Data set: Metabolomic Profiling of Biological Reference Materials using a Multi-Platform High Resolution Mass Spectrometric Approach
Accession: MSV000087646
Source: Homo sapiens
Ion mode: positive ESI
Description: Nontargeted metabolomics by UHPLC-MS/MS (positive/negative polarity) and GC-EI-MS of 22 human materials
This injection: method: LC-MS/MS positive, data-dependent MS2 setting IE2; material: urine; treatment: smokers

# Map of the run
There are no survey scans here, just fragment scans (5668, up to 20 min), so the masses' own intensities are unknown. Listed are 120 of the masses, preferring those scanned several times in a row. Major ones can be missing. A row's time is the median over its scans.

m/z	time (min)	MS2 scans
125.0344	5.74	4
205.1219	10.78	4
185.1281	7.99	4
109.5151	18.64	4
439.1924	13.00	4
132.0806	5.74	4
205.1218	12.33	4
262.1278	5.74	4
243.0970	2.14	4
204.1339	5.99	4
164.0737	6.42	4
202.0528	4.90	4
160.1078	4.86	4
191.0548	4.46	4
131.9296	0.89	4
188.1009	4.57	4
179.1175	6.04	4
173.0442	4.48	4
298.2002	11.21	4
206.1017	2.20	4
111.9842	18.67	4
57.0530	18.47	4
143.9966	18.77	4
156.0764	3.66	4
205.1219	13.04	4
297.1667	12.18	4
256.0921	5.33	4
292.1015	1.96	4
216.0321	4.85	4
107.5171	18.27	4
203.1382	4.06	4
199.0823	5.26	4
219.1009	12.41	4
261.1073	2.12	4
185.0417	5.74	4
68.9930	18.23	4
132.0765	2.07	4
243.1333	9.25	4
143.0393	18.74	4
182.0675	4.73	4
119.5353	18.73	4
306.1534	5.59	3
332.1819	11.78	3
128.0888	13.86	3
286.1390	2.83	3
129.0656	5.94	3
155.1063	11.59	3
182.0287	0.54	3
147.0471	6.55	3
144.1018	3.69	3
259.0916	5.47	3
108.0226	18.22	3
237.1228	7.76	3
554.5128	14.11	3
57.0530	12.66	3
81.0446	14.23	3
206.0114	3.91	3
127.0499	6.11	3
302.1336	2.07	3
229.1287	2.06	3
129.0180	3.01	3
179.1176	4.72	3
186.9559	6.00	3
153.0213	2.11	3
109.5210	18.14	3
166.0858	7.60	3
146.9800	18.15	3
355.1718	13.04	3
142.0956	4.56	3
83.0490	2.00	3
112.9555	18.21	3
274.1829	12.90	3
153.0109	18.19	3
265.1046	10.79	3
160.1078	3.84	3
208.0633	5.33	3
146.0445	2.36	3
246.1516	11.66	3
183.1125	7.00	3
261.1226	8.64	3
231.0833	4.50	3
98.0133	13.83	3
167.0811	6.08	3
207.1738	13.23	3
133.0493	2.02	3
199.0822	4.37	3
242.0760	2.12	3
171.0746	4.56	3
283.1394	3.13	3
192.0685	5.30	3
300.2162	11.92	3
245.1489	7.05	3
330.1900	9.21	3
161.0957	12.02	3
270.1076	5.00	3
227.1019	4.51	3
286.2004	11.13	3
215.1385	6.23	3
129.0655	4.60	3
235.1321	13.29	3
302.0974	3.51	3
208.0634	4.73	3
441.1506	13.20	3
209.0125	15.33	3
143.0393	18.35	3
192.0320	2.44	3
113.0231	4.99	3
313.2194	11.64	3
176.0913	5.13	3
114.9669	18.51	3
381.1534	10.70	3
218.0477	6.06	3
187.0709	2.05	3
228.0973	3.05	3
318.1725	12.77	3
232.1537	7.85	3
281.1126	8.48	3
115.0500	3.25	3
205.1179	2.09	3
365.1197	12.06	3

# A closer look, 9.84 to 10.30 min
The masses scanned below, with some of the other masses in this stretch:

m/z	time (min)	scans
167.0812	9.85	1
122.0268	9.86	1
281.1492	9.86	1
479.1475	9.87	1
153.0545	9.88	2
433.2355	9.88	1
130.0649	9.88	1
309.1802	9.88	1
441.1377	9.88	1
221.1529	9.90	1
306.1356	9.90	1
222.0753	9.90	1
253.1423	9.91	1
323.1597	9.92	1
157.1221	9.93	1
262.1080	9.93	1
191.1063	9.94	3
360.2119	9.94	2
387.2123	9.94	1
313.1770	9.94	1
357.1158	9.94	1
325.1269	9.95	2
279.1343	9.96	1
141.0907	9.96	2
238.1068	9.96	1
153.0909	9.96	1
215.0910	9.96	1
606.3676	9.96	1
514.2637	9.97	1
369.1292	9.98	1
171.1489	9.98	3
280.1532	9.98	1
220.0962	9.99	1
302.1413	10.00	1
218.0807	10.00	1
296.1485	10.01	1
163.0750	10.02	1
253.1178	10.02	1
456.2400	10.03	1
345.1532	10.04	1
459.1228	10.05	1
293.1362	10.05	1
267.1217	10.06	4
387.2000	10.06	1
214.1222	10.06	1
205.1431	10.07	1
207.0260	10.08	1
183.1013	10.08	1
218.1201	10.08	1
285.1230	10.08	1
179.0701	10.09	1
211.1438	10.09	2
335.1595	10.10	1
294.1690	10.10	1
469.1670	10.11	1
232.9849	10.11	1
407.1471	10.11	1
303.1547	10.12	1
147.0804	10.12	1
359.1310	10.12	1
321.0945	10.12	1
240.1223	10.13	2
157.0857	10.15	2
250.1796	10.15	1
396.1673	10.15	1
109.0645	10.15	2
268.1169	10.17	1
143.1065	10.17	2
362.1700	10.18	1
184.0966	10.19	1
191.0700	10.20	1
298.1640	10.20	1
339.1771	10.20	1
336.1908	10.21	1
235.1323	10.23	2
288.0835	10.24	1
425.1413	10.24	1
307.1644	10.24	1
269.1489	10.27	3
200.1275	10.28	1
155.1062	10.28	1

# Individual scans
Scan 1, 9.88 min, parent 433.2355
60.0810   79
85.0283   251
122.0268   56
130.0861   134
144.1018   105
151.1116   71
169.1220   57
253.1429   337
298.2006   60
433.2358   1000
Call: Likely formula C20H36N2O6S ([M+H]+, ion C20H37N2O6S+). Confidence 0.92.
Fragment ions: 60.0810 = C3H10N+; 85.0283 = C4H5O2+; 122.0268 = C3H8NO2S+; 130.0861 = C6H12NO2+; 144.1018 = C7H14NO2+; 151.1116 = C10H15O+; 169.1220 = C10H17O2+; 253.1429 = C14H21O4+; 298.2006 = C16H28NO4+; 433.2358 = precursor
Candidates for C20H36N2O6S [M+H]+, with the chance of each: CCCCCC=CC(CC(=O)OC(CC(=O)[O-])C[N+](C)(C)C)SCC(N)C(=O)O (in silico) 0.14; CCCCCC=CC(CC(=O)OC(CCC(=O)[O-])[N+](C)(C)C)SCC(N)C(=O)O (in silico) 0.03; not listed 0.83

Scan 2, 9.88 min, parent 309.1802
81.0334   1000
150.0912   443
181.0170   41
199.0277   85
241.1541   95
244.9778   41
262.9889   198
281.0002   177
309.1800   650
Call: Likely formula C16H24N2O4 ([M+H]+, ion C16H25N2O4+). Confidence 0.91. Class: Carboxylic acids and derivatives.
Fragment ions: 81.0334 = C5H5O+; 150.0912 = C9H12NO+; 241.1541 = C12H21N2O3+ (loss of C4H4O); 309.1800 = precursor
Candidates for C16H24N2O4 [M+H]+, with the chance of each: CCC(C)C(NC(=O)C1CCCN1Cc1ccco1)C(=O)O (in silico) 0.07; CC(C)CC(NC(=O)C1CCCN1Cc1ccco1)C(=O)O (in silico) 0.04; not listed 0.89

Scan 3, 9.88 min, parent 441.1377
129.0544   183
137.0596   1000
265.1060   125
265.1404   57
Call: Neutral losses: C6H8O6 to 265.1060. Small ions: 129.0544 C6H9O3+. Candidate ion formulas, none certain: C17H27N2NaO8P+ 0.33.

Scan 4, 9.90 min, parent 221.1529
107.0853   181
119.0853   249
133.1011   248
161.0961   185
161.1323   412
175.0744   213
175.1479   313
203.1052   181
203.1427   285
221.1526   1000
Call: The ion is C14H21O2+. Confidence 1.00.
Fragment ions: 107.0853 = C8H11+; 119.0853 = C9H11+; 133.1011 = C10H13+ (loss of C4H8O2); 161.0961 = C11H13O+ (loss of C3H8O); 161.1323 = C12H17+ (loss of C2H4O2); 175.1479 = C13H19+ (loss of CH2O2); 203.1427 = C14H19O+ (loss of H2O); 221.1526 = precursor

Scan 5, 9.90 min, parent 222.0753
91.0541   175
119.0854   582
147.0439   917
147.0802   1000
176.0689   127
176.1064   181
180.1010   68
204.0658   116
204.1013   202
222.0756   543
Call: Likely formula C11H11NO4 ([M+H]+, ion C11H12NO4+). Confidence 0.77.
Fragment ions: 91.0541 = C7H7+; 119.0854 = C9H11+; 147.0439 = C9H7O2+ (loss of C2H5NO2); 147.0802 = C10H11O+ (loss of CHNO3); 204.0658 = C11H10NO3+ (loss of H2O); 222.0756 = precursor

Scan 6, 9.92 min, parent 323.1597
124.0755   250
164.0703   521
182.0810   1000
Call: Tentative composition C16H23N2O5+. Confidence 0.51.
Fragment ions: 124.0755 = C7H10NO+; 164.0703 = C9H10NO2+; 182.0810 = C9H12NO3+

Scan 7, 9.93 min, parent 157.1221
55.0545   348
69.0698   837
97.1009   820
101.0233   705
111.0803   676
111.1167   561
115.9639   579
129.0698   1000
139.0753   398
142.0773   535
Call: Neutral losses: CH2O2 to 111.1167, C2H6O to 111.0803, C2H4O2 to 97.1009. Small ions: 111.1167 C8H15+, 111.0803 C7H11O+, 97.1009 C7H13+, 69.0698 C5H9+, 55.0545 C4H7+.

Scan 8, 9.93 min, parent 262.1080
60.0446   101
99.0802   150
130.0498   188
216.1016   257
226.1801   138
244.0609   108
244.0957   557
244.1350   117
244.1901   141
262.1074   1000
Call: Neutral losses: CH2O2 to 216.1016. Small ions: 130.0498 C5H8NO3+, 99.0802 C6H11O+, 60.0446 C2H6NO+.

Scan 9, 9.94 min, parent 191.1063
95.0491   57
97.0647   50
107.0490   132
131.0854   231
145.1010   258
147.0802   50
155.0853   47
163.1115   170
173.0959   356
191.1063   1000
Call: The ion is C12H15O2+. Confidence 1.00.
Fragment ions: 95.0491 = C6H7O+ (loss of C6H8O); 97.0647 = C6H9O+ (loss of C6H6O); 107.0490 = C7H7O+ (loss of C5H8O); 131.0854 = C10H11+ (loss of C2H4O2); 145.1010 = C11H13+ (loss of CH2O2); 147.0802 = C10H11O+ (loss of C2H4O); 155.0853 = C12H11+ (loss of 2 H2O); 163.1115 = C11H15O+ (loss of CO); 173.0959 = C12H13O+ (loss of H2O); 191.1063 = precursor
Candidates, with the chance of each: CCC=Cc1oc(O)c2c1CCC=C2 as [M+H]+ 0.09; O=C1CC2CCC(=O)C2CC=CCCO1 as [M+H-H2O]+ 0.05; O=C(O)CCCCCCC1=CC=CC1=O as [M+H-H2O]+ (in silico) 0.04; not listed 0.82

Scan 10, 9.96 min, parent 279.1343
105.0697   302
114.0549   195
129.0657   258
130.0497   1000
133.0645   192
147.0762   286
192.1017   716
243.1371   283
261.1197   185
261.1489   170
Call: Small ions: 147.0762 C5H11N2O3+, 130.0497 C5H8NO3+, 129.0657 C5H9N2O2+, 114.0549 C5H8NO2+, 105.0697 C8H9+. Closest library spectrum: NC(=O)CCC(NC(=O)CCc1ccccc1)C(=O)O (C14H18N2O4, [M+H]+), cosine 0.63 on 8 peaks; too weak to name it. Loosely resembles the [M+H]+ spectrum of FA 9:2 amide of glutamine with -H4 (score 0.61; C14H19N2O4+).

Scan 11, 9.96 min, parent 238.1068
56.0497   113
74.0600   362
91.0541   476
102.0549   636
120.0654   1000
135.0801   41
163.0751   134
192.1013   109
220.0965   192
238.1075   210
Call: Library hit: CC(O)C(NC(=O)Cc1ccccc1)C(=O)O; C12H15NO4; [M+H]+.
Fragment ions: 56.0497 = C3H6N+; 74.0600 = C3H8NO+; 91.0541 = C7H7+ benzyl/tropylium; 102.0549 = C4H8NO2+; 120.0654 = C4H10NO3+ from *NC(C(=O)O)C(C)O; 192.1013 = C11H14NO2+ (loss of CH2O2); 220.0965 = C12H14NO3+ (loss of H2O); 238.1075 = precursor

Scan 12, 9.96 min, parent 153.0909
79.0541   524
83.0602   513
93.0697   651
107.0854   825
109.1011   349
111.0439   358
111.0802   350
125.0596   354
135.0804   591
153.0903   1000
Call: The ion is C9H13O2+. Confidence 1.00.
Fragment ions: 79.0541 = C6H7+ (loss of C3H6O2); 93.0697 = C7H9+ (loss of C2H4O2); 107.0854 = C8H11+ (loss of CH2O2); 109.1011 = C8H13+ (loss of CO2); 111.0439 = C6H7O2+ (loss of C3H6); 111.0802 = C7H11O+ (loss of C2H2O); 125.0596 = C7H9O2+ (loss of C2H4); 135.0804 = C9H11O+ (loss of H2O); 153.0903 = precursor

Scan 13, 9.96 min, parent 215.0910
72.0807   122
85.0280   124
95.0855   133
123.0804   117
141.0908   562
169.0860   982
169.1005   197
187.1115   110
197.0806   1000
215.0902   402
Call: [M+H]+ of C10H14O5; best candidate, uncertain: cantharidic acid, CC1(C(=O)O)C2CCC(O2)C1(C)C(=O)O. Confidence 0.60.
Fragment ions: 85.0280 = C4H5O2+; 95.0855 = C7H11+; 123.0804 = C8H11O+ (loss of C2H4O4); 141.0908 = C8H13O2+ (loss of C2H2O3); 169.0860 = C9H13O3+ (loss of CH2O2); 197.0806 = C10H13O4+ (loss of H2O); 215.0902 = precursor
Candidates for C10H14O5 [M+H]+, with the chance of each: cantharidic acid, CC1(C(=O)O)C2CCC(O2)C1(C)C(=O)O 0.60; not listed 0.40

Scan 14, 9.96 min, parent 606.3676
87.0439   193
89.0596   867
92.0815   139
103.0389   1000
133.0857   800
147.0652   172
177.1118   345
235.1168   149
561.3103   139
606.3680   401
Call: Likely formula C26H52O14 ([M+NH4]+, ion C26H56NO14+). Confidence 0.97.
Fragment ions: 87.0439 = C4H7O2+; 89.0596 = C4H9O2+; 103.0389 = C4H7O3+; 133.0857 = C6H13O3+; 147.0652 = C6H11O4+; 177.1118 = C8H17O4+; 235.1168 = C10H19O6+; 561.3103 = C24H49O14+ (loss of C2H7N); 606.3680 = precursor
Candidates for C26H52O14 [M+NH4]+, with the chance of each: CCOC(=O)COCCOCCOCCOCCOCCOCCOCCOCCOCCOCCOCCO (in silico) 0.11; COC(=O)CCOCCOCCOCCOCCOCCOCCOCCOCCOCCOCCOCCO 0.06; not listed 0.83

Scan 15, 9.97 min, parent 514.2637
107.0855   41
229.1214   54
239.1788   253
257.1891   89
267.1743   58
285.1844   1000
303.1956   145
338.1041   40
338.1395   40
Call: Likely formula C25H36O10 ([M+NH4]+, ion C25H40NO10+). Confidence 0.78.
Fragment ions: 107.0855 = C8H11+; 229.1214 = C15H17O2+; 239.1788 = C18H23+; 257.1891 = C18H25O+; 267.1743 = C19H23O+; 285.1844 = C19H25O2+; 303.1956 = C19H27O3+

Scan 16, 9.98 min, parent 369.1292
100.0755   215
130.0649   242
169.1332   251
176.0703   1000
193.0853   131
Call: Likely formula C16H17NO8 ([M+NH4]+, ion C16H21N2O8+). Confidence 0.99.
Fragment ions: 100.0755 = C5H10NO+; 130.0649 = C9H8N+; 169.1332 = C9H17N2O+; 176.0703 = C10H10NO2+; 193.0853 = C11H13O3+
Candidates for C16H17NO8 [M+NH4]+, with the chance of each: Indolylacetylglucuronide, O=C(Cc1c[nH]c2ccccc12)OC1OC(C(=O)O)C(O)C(O)C1O 0.18; O=C(O)Cc1cn(C2OC(C(=O)O)C(O)C(O)C2O)c2ccccc12 (in silico) 0.04; not listed 0.78

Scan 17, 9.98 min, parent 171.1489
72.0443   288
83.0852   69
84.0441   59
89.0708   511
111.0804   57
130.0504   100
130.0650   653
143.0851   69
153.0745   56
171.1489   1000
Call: Likely formula C9H18N2O ([M+H]+, ion C9H19N2O+). A better scan would help confirm this. Confidence 0.87.
Fragment ions: 72.0443 = C3H6NO+ (loss of C6H13N); 83.0852 = C6H11+ (loss of C3H8N2O); 84.0441 = C4H6NO+ (loss of C5H13N); 89.0708 = C3H9N2O+ (loss of C6H10); 111.0804 = C7H11O+ (loss of C2H8N2); 171.1489 = precursor
Candidates for C9H18N2O [M+H]+, with the chance of each: 3-Cyclohexyl-1,1-dimethylurea, CN(C)C(=O)NC1CCCCC1 0.13; not listed 0.87

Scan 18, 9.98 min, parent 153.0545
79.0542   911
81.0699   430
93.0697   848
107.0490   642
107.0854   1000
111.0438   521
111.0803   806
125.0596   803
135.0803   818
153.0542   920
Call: The ion is C8H9O3+. Confidence 1.00.
Fragment ions: 79.0542 = C6H7+ (loss of C2H2O3); 81.0699 = C6H9+ (loss of C2O3); 107.0490 = C7H7O+ (loss of CH2O2); 111.0438 = C6H7O2+ (loss of C2H2O); 125.0596 = C7H9O2+ (loss of CO); 153.0542 = precursor

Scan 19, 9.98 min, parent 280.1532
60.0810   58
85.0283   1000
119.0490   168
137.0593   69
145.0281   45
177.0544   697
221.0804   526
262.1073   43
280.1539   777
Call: The ion is C15H22NO4+. Confidence 1.00.
Fragment ions: 60.0810 = C3H10N+; 85.0283 = C4H5O2+; 119.0490 = C8H7O+; 137.0593 = C8H9O2+; 145.0281 = C9H5O2+; 177.0544 = C10H9O3+; 221.0804 = C12H13O4+ (loss of C3H9N); 280.1539 = precursor

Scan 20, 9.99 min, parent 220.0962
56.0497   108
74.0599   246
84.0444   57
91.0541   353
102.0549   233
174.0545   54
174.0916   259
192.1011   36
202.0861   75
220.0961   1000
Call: Comes out with scan 11, and the two masses fit one molecule, C12H15NO4, as [M+H]+ there and [M+H-H2O]+ here. The ion is then C12H14NO3+.
Fragment ions: 56.0497 = C3H6N+; 74.0599 = C3H8NO+; 84.0444 = C4H6NO+; 91.0541 = C7H7+; 102.0549 = C4H8NO2+; 174.0545 = C10H8NO2+ (loss of C2H6O); 174.0916 = C11H12NO+ (loss of CH2O2); 192.1011 = C11H14NO2+ (loss of CO); 202.0861 = C12H12NO2+ (loss of H2O); 220.0961 = precursor

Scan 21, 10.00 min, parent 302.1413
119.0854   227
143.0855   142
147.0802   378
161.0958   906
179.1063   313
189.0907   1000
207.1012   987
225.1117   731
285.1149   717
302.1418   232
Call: The ion is C14H24NO4S+. Confidence 0.92.
Fragment ions: 119.0854 = C9H11+; 143.0855 = C11H11+; 147.0802 = C10H11O+; 161.0958 = C11H13O+; 179.1063 = C11H15O2+; 189.0907 = C12H13O2+; 207.1012 = C12H15O3+; 225.1117 = C12H17O4+ (loss of C2H7NS); 285.1149 = C14H21O4S+ (loss of NH3); 302.1418 = precursor

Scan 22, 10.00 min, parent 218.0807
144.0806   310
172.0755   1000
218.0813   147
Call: Likely formula C12H11NO3 ([M+H]+, ion C12H12NO3+). Confidence 0.91.
Fragment ions: 144.0806 = C10H10N+ (loss of C2H2O3); 172.0755 = C11H10NO+ (loss of CH2O2); 218.0813 = precursor

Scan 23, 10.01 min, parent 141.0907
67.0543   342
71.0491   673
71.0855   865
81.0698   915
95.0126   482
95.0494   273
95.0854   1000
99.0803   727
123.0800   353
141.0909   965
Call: The ion is C8H13O2+. Possibly formed in the source. Confidence 1.00.
Fragment ions: 67.0543 = C5H7+ (loss of C3H6O2); 71.0491 = C4H7O+ (loss of C4H6O); 71.0855 = C5H11+ (loss of C3H2O2); 81.0698 = C6H9+ (loss of C2H4O2); 95.0494 = C6H7O+ (loss of C2H6O); 95.0854 = C7H11+ (loss of CH2O2); 99.0803 = C6H11O+ (loss of C2H2O); 123.0800 = C8H11O+ (loss of H2O); 141.0909 = precursor

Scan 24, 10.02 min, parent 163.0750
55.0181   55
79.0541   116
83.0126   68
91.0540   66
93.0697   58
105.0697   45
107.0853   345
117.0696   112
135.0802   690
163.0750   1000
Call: The ion is C10H11O2+. Confidence 1.00.
Fragment ions: 55.0181 = C3H3O+; 79.0541 = C6H7+ (loss of C4H4O2); 83.0126 = C4H3O2+ (loss of C6H8); 91.0540 = C7H7+ (loss of C3H4O2); 93.0697 = C7H9+ (loss of C3H2O2); 105.0697 = C8H9+ (loss of C2H2O2); 107.0853 = C8H11+ (loss of C2O2); 117.0696 = C9H9+ (loss of CH2O2); 135.0802 = C9H11O+ (loss of CO); 163.0750 = precursor

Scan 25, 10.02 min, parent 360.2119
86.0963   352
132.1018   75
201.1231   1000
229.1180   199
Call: Tentatively Asp-Ile-Ile, CCC(C)C(NC(=O)C(NC(=O)C(N)CC(=O)O)C(C)CC)C(=O)O or a related isomer (C16H29N3O6, [M+H]+). Confidence 0.51.
Fragment ions: 86.0963 = C5H12N+; 132.1018 = C6H14NO2+; 201.1231 = C9H17N2O3+; 229.1180 = C10H17N2O4+

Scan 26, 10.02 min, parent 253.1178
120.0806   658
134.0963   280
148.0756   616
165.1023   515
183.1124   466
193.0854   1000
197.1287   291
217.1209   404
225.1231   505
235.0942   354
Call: Likely formula C12H16N2O4 ([M+H]+, ion C12H17N2O4+). Confidence 0.72.
Fragment ions: 120.0806 = C8H10N+; 134.0963 = C9H12N+; 148.0756 = C9H10NO+; 165.1023 = C9H13N2O+ (loss of C3H4O3); 183.1124 = C9H15N2O2+ (loss of C3H2O2); 193.0854 = C11H13O3+ (loss of CH4N2O); 197.1287 = C10H17N2O2+ (loss of C2O2); 225.1231 = C11H17N2O3+ (loss of CO)

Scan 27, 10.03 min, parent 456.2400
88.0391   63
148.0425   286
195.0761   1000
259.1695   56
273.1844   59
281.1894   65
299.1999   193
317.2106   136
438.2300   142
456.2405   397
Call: Neutral losses: H2O to 438.2300. Small ions: 88.0391 C3H6NO2+.

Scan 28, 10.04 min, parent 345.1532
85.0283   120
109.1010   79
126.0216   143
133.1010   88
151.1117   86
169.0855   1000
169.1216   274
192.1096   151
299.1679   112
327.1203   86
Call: Neutral losses: C6H8O6 to 169.1216. Small ions: 151.1117 C10H15O+, 133.1010 C10H13+, 109.1010 C8H13+, 85.0283 C4H5O2+.

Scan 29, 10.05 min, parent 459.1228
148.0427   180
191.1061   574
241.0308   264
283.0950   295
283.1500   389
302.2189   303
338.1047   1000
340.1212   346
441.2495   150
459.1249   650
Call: No confident match or formula.

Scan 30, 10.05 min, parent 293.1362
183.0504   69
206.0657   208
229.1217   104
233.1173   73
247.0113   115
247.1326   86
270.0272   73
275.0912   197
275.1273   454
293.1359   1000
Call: Not annotated.

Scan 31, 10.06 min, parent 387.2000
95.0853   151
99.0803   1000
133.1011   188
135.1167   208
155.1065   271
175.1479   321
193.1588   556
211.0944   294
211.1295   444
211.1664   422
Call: The ion is C19H31O8+. Confidence 0.99.
Fragment ions: 95.0853 = C7H11+; 99.0803 = C6H11O+; 133.1011 = C10H13+; 135.1167 = C10H15+; 155.1065 = C9H15O2+; 175.1479 = C13H19+; 193.1588 = C13H21O+

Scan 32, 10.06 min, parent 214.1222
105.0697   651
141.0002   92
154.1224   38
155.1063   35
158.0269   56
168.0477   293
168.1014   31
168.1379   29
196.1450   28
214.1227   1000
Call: The ion is C14H16NO+. Confidence 0.93.
Fragment ions: 105.0697 = C8H9+; 214.1227 = precursor

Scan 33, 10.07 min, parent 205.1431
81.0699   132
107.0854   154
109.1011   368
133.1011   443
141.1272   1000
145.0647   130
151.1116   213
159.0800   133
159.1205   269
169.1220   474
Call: Likely formula C10H20O4 ([M+H]+, ion C10H21O4+). Confidence 0.95.
Fragment ions: 81.0699 = C6H9+; 107.0854 = C8H11+; 109.1011 = C8H13+; 133.1011 = C10H13+; 141.1272 = C9H17O+ (loss of CH2O2 + H2O); 151.1116 = C10H15O+ (loss of 3 H2O); 169.1220 = C10H17O2+ (loss of 2 H2O)

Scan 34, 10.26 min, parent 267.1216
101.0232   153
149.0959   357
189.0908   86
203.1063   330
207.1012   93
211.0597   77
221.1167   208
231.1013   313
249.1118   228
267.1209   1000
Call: Formula only (level 4): ion C14H19O5+; adduct uncertain.
Fragment ions: 101.0232 = C4H5O3+; 149.0959 = C10H13O+; 189.0908 = C12H13O2+ (loss of C2H6O3); 203.1063 = C13H15O2+ (loss of CH2O2 + H2O); 207.1012 = C12H15O3+ (loss of C2H4O2); 211.0597 = C10H11O5+ (loss of C4H8); 221.1167 = C13H17O3+ (loss of CH2O2); 231.1013 = C14H15O3+ (loss of 2 H2O); 249.1118 = C14H17O4+ (loss of H2O); 267.1209 = precursor

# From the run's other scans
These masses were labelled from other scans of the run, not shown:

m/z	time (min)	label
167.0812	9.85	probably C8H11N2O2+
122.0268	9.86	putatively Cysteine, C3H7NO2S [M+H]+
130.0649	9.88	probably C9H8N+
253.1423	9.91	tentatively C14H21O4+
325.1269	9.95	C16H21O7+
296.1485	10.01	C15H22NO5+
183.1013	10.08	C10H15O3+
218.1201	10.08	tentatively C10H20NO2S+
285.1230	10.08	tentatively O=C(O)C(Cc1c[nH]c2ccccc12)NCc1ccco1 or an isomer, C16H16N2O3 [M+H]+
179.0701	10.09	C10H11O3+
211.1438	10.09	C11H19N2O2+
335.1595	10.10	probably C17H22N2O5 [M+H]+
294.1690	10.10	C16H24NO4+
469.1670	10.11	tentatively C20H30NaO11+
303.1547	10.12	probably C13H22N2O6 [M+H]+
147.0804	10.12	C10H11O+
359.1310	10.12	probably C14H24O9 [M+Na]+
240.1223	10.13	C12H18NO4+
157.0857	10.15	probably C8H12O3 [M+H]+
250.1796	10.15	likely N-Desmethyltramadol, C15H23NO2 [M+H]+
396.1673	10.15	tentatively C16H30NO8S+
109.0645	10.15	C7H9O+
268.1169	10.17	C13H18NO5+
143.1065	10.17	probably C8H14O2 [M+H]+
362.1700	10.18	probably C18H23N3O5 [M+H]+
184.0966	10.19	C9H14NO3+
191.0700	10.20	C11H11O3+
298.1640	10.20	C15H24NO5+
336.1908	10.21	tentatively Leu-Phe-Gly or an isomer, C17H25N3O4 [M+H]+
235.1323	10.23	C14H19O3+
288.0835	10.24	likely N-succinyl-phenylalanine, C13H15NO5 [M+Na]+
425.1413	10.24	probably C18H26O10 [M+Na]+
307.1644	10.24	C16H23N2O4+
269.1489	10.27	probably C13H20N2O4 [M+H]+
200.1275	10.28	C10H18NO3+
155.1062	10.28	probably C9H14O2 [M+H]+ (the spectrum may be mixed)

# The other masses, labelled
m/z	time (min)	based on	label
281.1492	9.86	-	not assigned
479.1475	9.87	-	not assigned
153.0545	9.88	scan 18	C8H9O3+
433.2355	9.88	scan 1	probably C20H36N2O6S [M+H]+
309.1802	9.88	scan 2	probably C16H24N2O4 [M+H]+
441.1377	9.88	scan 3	not assigned
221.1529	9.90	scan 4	C14H21O2+
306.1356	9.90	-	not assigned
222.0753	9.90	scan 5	probably C11H11NO4 [M+H]+
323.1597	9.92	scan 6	tentatively C16H23N2O5+
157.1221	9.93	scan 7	not assigned
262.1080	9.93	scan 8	not assigned
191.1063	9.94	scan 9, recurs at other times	C12H15O2+ (perhaps background, or a peak's tail)
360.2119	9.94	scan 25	tentatively Asp-Ile-Ile or an isomer, C16H29N3O6 [M+H]+
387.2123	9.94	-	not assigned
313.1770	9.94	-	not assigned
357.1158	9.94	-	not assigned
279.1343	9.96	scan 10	not assigned
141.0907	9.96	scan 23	C8H13O2+
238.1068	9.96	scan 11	putatively CC(O)C(NC(=O)Cc1ccccc1)C(=O)O, C12H15NO4 [M+H]+
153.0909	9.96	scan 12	C9H13O2+
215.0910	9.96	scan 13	tentatively cantharidic acid, C10H14O5 [M+H]+
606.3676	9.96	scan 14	probably C26H52O14 [M+NH4]+
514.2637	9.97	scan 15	probably C25H36O10 [M+NH4]+
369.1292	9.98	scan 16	probably C16H17NO8 [M+NH4]+
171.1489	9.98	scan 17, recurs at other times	probably C9H18N2O [M+H]+ (perhaps background, or a peak's tail)
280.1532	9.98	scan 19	C15H22NO4+
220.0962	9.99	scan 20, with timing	probably [M+H-H2O]+ of the molecule that gives 238.1068 (putatively CC(O)C(NC(=O)Cc1ccccc1)C(=O)O)
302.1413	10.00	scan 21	C14H24NO4S+
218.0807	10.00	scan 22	probably C12H11NO3 [M+H]+
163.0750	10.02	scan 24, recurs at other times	C10H11O2+ (perhaps background, or a peak's tail)
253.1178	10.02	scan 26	probably C12H16N2O4 [M+H]+
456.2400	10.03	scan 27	not assigned
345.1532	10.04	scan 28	not assigned
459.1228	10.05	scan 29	not assigned
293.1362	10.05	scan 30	not assigned
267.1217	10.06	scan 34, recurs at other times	C14H19O5+ (perhaps background, or a peak's tail)
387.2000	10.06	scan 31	C19H31O8+
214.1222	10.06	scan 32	C14H16NO+
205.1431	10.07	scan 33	probably C10H20O4 [M+H]+
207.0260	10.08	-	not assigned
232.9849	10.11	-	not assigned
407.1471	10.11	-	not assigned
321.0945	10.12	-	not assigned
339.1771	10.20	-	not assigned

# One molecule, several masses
- At 9.96 min, 2 masses probably come from one molecule, putatively CC(O)C(NC(=O)Cc1ccccc1)C(=O)O (C12H15NO4): 238.1068 [M+H]+ and 220.0962 [M+H-H2O]+.